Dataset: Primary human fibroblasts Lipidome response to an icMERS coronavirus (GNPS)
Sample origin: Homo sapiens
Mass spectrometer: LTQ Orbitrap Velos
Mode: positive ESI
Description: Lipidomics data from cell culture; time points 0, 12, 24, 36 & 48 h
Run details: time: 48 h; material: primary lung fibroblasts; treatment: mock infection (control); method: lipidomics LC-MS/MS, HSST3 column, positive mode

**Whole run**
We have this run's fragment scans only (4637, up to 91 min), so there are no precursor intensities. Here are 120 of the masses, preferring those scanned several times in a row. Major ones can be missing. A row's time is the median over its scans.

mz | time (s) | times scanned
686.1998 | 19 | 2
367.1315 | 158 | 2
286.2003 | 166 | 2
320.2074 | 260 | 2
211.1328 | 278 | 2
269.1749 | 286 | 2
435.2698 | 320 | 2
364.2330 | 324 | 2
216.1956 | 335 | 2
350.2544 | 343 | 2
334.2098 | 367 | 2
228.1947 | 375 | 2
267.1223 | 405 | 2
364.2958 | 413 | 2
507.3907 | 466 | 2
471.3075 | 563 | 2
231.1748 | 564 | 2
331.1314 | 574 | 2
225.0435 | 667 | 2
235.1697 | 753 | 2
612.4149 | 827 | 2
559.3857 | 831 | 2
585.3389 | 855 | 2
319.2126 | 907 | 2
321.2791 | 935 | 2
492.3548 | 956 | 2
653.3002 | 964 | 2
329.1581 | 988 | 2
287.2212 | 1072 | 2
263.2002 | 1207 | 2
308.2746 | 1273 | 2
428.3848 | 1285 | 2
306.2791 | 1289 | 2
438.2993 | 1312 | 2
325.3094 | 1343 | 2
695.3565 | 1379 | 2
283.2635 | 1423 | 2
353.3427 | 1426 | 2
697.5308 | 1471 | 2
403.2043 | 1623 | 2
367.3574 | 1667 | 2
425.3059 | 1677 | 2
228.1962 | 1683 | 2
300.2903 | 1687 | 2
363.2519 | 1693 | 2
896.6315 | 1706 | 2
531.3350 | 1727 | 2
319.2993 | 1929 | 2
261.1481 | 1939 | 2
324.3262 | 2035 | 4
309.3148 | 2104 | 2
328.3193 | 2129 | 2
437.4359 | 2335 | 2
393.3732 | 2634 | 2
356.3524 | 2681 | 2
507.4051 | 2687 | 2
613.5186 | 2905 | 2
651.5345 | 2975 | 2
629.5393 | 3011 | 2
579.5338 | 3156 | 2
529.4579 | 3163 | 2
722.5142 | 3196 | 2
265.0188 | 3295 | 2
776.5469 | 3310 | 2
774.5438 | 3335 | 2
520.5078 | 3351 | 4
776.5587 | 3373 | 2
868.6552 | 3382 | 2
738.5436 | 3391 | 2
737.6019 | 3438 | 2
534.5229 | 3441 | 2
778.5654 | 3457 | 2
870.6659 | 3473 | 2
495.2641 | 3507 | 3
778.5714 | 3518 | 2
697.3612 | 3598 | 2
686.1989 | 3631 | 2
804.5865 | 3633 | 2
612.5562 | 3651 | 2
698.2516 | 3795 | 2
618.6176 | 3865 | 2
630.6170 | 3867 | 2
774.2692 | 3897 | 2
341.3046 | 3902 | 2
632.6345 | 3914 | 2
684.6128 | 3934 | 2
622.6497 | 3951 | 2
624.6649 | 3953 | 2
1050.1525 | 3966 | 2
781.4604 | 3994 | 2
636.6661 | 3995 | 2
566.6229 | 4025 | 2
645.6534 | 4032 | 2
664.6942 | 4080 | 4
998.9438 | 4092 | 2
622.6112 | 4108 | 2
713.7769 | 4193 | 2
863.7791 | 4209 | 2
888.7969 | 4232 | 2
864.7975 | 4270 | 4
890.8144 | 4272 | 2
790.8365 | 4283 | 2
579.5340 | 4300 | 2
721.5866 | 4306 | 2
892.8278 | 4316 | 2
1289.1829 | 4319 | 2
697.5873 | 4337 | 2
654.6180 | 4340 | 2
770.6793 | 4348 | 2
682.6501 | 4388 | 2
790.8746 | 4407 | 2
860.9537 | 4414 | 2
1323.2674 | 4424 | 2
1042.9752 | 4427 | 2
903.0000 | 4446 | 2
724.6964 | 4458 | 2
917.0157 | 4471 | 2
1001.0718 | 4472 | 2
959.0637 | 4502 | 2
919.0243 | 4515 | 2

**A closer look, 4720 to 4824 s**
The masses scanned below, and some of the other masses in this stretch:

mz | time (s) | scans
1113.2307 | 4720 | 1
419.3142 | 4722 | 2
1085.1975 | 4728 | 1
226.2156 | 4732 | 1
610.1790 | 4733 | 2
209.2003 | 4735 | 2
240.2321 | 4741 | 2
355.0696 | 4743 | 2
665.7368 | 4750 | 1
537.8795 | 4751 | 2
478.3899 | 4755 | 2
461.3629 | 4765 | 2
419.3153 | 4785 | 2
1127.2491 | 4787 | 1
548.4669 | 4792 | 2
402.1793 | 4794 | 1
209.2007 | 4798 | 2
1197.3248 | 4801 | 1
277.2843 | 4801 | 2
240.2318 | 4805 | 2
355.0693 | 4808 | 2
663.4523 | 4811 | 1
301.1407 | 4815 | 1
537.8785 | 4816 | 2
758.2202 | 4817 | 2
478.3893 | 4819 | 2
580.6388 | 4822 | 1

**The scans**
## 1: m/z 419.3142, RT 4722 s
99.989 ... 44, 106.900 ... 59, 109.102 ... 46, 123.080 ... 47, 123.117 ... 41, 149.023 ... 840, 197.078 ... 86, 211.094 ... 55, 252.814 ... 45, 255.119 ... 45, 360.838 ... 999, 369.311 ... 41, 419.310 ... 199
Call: Ion C26H43O4+, likely [M+H]+ of C26H42O4; structure open.

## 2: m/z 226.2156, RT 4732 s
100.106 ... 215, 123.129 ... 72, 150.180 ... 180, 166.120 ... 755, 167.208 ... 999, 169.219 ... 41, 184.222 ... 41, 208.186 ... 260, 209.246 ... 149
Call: Best ion formula, uncertain: C14H28NO+. A better scan would help confirm this. Much of the strong signal is not assigned to this ion.

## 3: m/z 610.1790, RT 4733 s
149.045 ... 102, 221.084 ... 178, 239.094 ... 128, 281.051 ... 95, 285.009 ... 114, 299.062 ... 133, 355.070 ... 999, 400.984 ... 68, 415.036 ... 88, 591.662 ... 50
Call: Likely siloxane background ion. Estimated probability 0.95.

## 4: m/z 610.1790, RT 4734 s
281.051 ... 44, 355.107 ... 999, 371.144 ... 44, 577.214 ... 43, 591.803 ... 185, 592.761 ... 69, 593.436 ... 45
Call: Likely siloxane background ion. A better scan would help confirm this. Estimated probability 0.93.

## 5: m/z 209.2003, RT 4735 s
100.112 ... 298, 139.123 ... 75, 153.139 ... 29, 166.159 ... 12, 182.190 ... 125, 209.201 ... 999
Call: Ion C13H25N2+, likely [M+H]+ of C13H24N2; structure open. Estimated probability 0.82.
Fragment ions:
  209.201 = C13H25N2+ precursor
  182.190 = C12H24N+ (HCN lost)
  166.159 = C11H20N+ (C2H5N lost)
  153.139 = C9H17N2+ (C4H8 lost)
  139.123 = C8H15N2+ (C5H10 lost)
  100.112 = C6H14N+ (C7H11N lost)

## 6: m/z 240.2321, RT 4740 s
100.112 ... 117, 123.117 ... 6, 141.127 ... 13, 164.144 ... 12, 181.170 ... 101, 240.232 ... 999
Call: Best ion formula, uncertain: C15H30NO+. Estimated probability 0.64.
Fragment ions:
  240.232 = C15H30NO+ precursor
  141.127 = C9H17O+ (C6H13N lost)
  123.117 = C9H15+ (C6H15NO lost)
  100.112 = C6H14N+ (C9H16O lost)

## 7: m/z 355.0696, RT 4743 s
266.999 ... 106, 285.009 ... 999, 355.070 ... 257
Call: Likely siloxane background ion. Estimated probability 0.95.

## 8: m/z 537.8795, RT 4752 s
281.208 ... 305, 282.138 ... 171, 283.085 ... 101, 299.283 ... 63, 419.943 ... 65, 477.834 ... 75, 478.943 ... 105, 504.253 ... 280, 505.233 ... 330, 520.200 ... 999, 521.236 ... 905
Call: Likely inorganic or metal-containing ion. A better scan would help confirm this. Estimated probability 0.78.

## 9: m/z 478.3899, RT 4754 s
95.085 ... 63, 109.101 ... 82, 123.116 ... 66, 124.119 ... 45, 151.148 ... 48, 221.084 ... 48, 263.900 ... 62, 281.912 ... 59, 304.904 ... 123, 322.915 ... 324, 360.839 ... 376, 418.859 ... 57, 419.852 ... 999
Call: Best ion formula, uncertain: C29H52NO4+. A better scan would help confirm this. Much of the strong signal is not assigned to this ion.

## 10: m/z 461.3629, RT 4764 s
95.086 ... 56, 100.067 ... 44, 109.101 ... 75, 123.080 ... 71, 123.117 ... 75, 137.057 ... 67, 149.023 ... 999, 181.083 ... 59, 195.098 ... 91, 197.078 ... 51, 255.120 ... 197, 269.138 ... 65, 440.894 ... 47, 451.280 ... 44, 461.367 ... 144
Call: Ion C29H49O4+, likely [M+H]+ of C29H48O4; structure open. A better scan would help confirm this. Estimated probability 0.77.
Possible structures for C29H48O4 [M+H]+ (probability):
  1-O-decyl 2-O-undecyl benzene-1,2-dicarboxylate, CCCCCCCCCCCOC(=O)c1ccccc1C(=O)OCCCCCCCCCC (0.16)
  2-henicosoxycarbonylbenzoic acid, CCCCCCCCCCCCCCCCCCCCCOC(=O)c1ccccc1C(=O)O (0.06)
  1-O-decyl 2-O-(9-methyldecyl) benzene-1,2-dicarboxylate, CCCCCCCCCCOC(=O)c1ccccc1C(=O)OCCCCCCCCC(C)C (0.03)
  none of these (0.75)
Fragment ions:
  461.367 = C29H49O4+ precursor
  149.023 = C8H5O3+
  123.117 = C9H15+
  123.080 = C8H11O+
  109.101 = C8H13+
  95.086 = C7H11+

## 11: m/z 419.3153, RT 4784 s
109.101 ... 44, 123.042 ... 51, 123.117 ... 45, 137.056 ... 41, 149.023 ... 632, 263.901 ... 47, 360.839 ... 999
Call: Best ion formula, uncertain: C26H43O4+. A better scan would help confirm this. Much of the strong signal is not assigned to this ion.

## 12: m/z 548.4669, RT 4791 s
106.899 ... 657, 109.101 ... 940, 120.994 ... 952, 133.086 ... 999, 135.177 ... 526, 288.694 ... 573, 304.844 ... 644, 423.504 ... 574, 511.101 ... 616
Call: Best ion formula, uncertain: C34H62NO4+. A better scan would help confirm this.

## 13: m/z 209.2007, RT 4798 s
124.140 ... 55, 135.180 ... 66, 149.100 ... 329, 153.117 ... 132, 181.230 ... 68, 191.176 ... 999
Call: Ion formula C13H25N2+; adduct and structure open. A better scan would help confirm this. Much of the strong signal is not assigned to this ion.

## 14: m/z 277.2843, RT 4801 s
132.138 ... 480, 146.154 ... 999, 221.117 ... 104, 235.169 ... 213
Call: Fragments with one fitting formula: 146.154 C8H20NO+, 132.138 C7H18NO+. Formula: undetermined. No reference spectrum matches.

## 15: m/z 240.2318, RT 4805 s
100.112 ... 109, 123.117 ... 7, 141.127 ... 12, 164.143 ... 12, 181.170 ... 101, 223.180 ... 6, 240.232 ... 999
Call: Best ion formula, uncertain: C15H30NO+. Estimated probability 0.64.
Fragment ions:
  240.232 = C15H30NO+ precursor
  141.127 = C9H17O+ (C6H13N lost)
  123.117 = C9H15+ (C6H15NO lost)
  100.112 = C6H14N+ (C9H16O lost)

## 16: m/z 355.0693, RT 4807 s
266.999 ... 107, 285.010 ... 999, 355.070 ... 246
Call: Likely siloxane background ion. Estimated probability 0.95.

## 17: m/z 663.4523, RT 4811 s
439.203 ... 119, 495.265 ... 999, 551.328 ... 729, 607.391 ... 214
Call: Likely Tris(2,4-di-tert-butylphenyl)phosphate, CC(C)(C)c1ccc(OP(=O)(Oc2ccc(C(C)(C)C)cc2C(C)(C)C)Oc2ccc(C(C)(C)C)cc2C(C)(C)C)c(C(C)(C)C)c1 or a close isomer (C42H63O4P, [M+H]+). Estimated probability 0.75.
Possible structures for C42H63O4P [M+H]+ (probability):
  Tris(2,4-di-tert-butylphenyl)phosphate, CC(C)(C)c1ccc(OP(=O)(Oc2ccc(C(C)(C)C)cc2C(C)(C)C)Oc2ccc(C(C)(C)C)cc2C(C)(C)C)c(C(C)(C)C)c1 (0.49)
  tris(3,5-ditert-butylphenyl) phosphate, CC(C)(C)c1cc(OP(=O)(Oc2cc(C(C)(C)C)cc(C(C)(C)C)c2)Oc2cc(C(C)(C)C)cc(C(C)(C)C)c2)cc(C(C)(C)C)c1 (0.04)
  none of these (0.47)
Fragment ions:
  607.391 = C38H56O4P+ (C4H8 lost)
  551.328 = C34H48O4P+ (C8H16 lost)
  495.265 = C30H40O4P+ (C12H24 lost)
  439.203 = C26H32O4P+

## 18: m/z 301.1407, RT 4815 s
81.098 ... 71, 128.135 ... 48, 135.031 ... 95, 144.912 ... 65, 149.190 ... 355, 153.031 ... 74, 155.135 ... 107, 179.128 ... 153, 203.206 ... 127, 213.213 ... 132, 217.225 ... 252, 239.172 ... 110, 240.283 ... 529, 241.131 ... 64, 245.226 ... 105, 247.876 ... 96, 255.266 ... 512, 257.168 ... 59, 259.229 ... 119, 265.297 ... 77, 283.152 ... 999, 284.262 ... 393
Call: Best ion formula, uncertain: C16H22NaO4+. A better scan would help confirm this.

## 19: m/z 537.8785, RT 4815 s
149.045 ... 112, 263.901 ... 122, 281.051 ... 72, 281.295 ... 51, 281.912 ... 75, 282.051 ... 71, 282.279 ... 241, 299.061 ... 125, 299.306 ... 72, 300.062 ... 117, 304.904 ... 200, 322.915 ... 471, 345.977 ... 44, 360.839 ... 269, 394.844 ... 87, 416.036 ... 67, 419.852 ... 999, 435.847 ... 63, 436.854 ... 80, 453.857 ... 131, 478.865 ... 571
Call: Likely inorganic or metal-containing ion. Estimated probability 0.80.

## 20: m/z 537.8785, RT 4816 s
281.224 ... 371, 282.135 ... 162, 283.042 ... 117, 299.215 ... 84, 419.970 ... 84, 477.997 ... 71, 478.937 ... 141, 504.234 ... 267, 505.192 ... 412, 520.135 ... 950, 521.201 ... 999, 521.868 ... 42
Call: Likely inorganic or metal-containing ion. A better scan would help confirm this. Estimated probability 0.78.

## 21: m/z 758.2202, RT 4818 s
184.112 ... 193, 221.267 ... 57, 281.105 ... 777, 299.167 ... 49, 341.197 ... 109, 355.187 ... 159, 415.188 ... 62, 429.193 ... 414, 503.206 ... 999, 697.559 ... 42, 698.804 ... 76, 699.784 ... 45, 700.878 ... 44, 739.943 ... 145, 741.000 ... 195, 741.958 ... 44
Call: Likely siloxane background ion. A better scan would help confirm this. Estimated probability 0.93.

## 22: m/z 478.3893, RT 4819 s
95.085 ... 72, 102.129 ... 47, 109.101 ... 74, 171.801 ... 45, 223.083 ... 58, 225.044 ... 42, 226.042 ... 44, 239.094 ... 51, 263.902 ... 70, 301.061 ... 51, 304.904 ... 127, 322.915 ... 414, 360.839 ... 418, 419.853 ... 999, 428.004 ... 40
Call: Best ion formula, uncertain: C29H52NO4+. A better scan would help confirm this. Much of the strong signal is not assigned to this ion.

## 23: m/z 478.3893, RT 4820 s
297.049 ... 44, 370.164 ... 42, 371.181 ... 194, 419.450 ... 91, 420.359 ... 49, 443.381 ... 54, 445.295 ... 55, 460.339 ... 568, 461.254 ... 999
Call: Best ion formula, uncertain: C29H52NO4+. A better scan would help confirm this. Much of the strong signal is not assigned to this ion.

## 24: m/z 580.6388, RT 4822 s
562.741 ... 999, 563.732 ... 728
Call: Likely inorganic or metal-containing ion. A better scan would help confirm this. Estimated probability 0.78.

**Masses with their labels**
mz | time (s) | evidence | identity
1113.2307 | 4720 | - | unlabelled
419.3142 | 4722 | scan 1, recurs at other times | probably C26H42O4 [M+H]+ (perhaps background, or a peak's tail)
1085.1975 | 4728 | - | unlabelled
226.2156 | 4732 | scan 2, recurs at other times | tentatively C14H28NO+ (the spectrum may be mixed) (perhaps background, or a peak's tail)
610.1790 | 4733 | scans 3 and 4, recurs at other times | probably a siloxane background ion (perhaps background, or a peak's tail)
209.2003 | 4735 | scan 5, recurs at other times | probably C13H24N2 [M+H]+ (perhaps background, or a peak's tail)
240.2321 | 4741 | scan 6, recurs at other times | tentatively C15H30NO+ (perhaps background, or a peak's tail)
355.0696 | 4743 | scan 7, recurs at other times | probably a siloxane background ion (perhaps background, or a peak's tail)
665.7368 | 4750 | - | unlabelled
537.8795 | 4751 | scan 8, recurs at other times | probably an inorganic or metal-containing ion (perhaps background, or a peak's tail)
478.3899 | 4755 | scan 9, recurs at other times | tentatively C29H52NO4+ (the spectrum may be mixed) (perhaps background, or a peak's tail)
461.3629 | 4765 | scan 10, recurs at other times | probably C29H48O4 [M+H]+ (perhaps background, or a peak's tail)
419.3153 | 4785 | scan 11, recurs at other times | tentatively C26H43O4+ (the spectrum may be mixed) (perhaps background, or a peak's tail)
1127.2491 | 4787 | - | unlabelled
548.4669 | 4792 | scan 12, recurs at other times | tentatively C34H62NO4+ (perhaps background, or a peak's tail)
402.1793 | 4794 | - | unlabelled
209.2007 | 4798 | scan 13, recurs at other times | probably C13H25N2+ (the spectrum may be mixed) (perhaps background, or a peak's tail)
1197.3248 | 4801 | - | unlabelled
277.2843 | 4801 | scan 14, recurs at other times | unlabelled (perhaps background, or a peak's tail)
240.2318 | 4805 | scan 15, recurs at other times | tentatively C15H30NO+ (perhaps background, or a peak's tail)
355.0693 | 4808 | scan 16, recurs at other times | probably a siloxane background ion (perhaps background, or a peak's tail)
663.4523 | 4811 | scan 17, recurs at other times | likely Tris(2,4-di-tert-butylphenyl)phosphate or an isomer, C42H63O4P [M+H]+, usually a lab contaminant (perhaps background, or a peak's tail)
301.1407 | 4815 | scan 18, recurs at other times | tentatively C16H22NaO4+ (perhaps background, or a peak's tail)
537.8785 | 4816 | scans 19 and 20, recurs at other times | probably an inorganic or metal-containing ion (perhaps background, or a peak's tail)
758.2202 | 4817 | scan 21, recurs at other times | probably a siloxane background ion (perhaps background, or a peak's tail)
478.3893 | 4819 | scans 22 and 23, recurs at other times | tentatively C29H52NO4+ (the spectrum may be mixed) (perhaps background, or a peak's tail)
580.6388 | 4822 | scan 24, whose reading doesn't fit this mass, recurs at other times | unlabelled (perhaps background, or a peak's tail)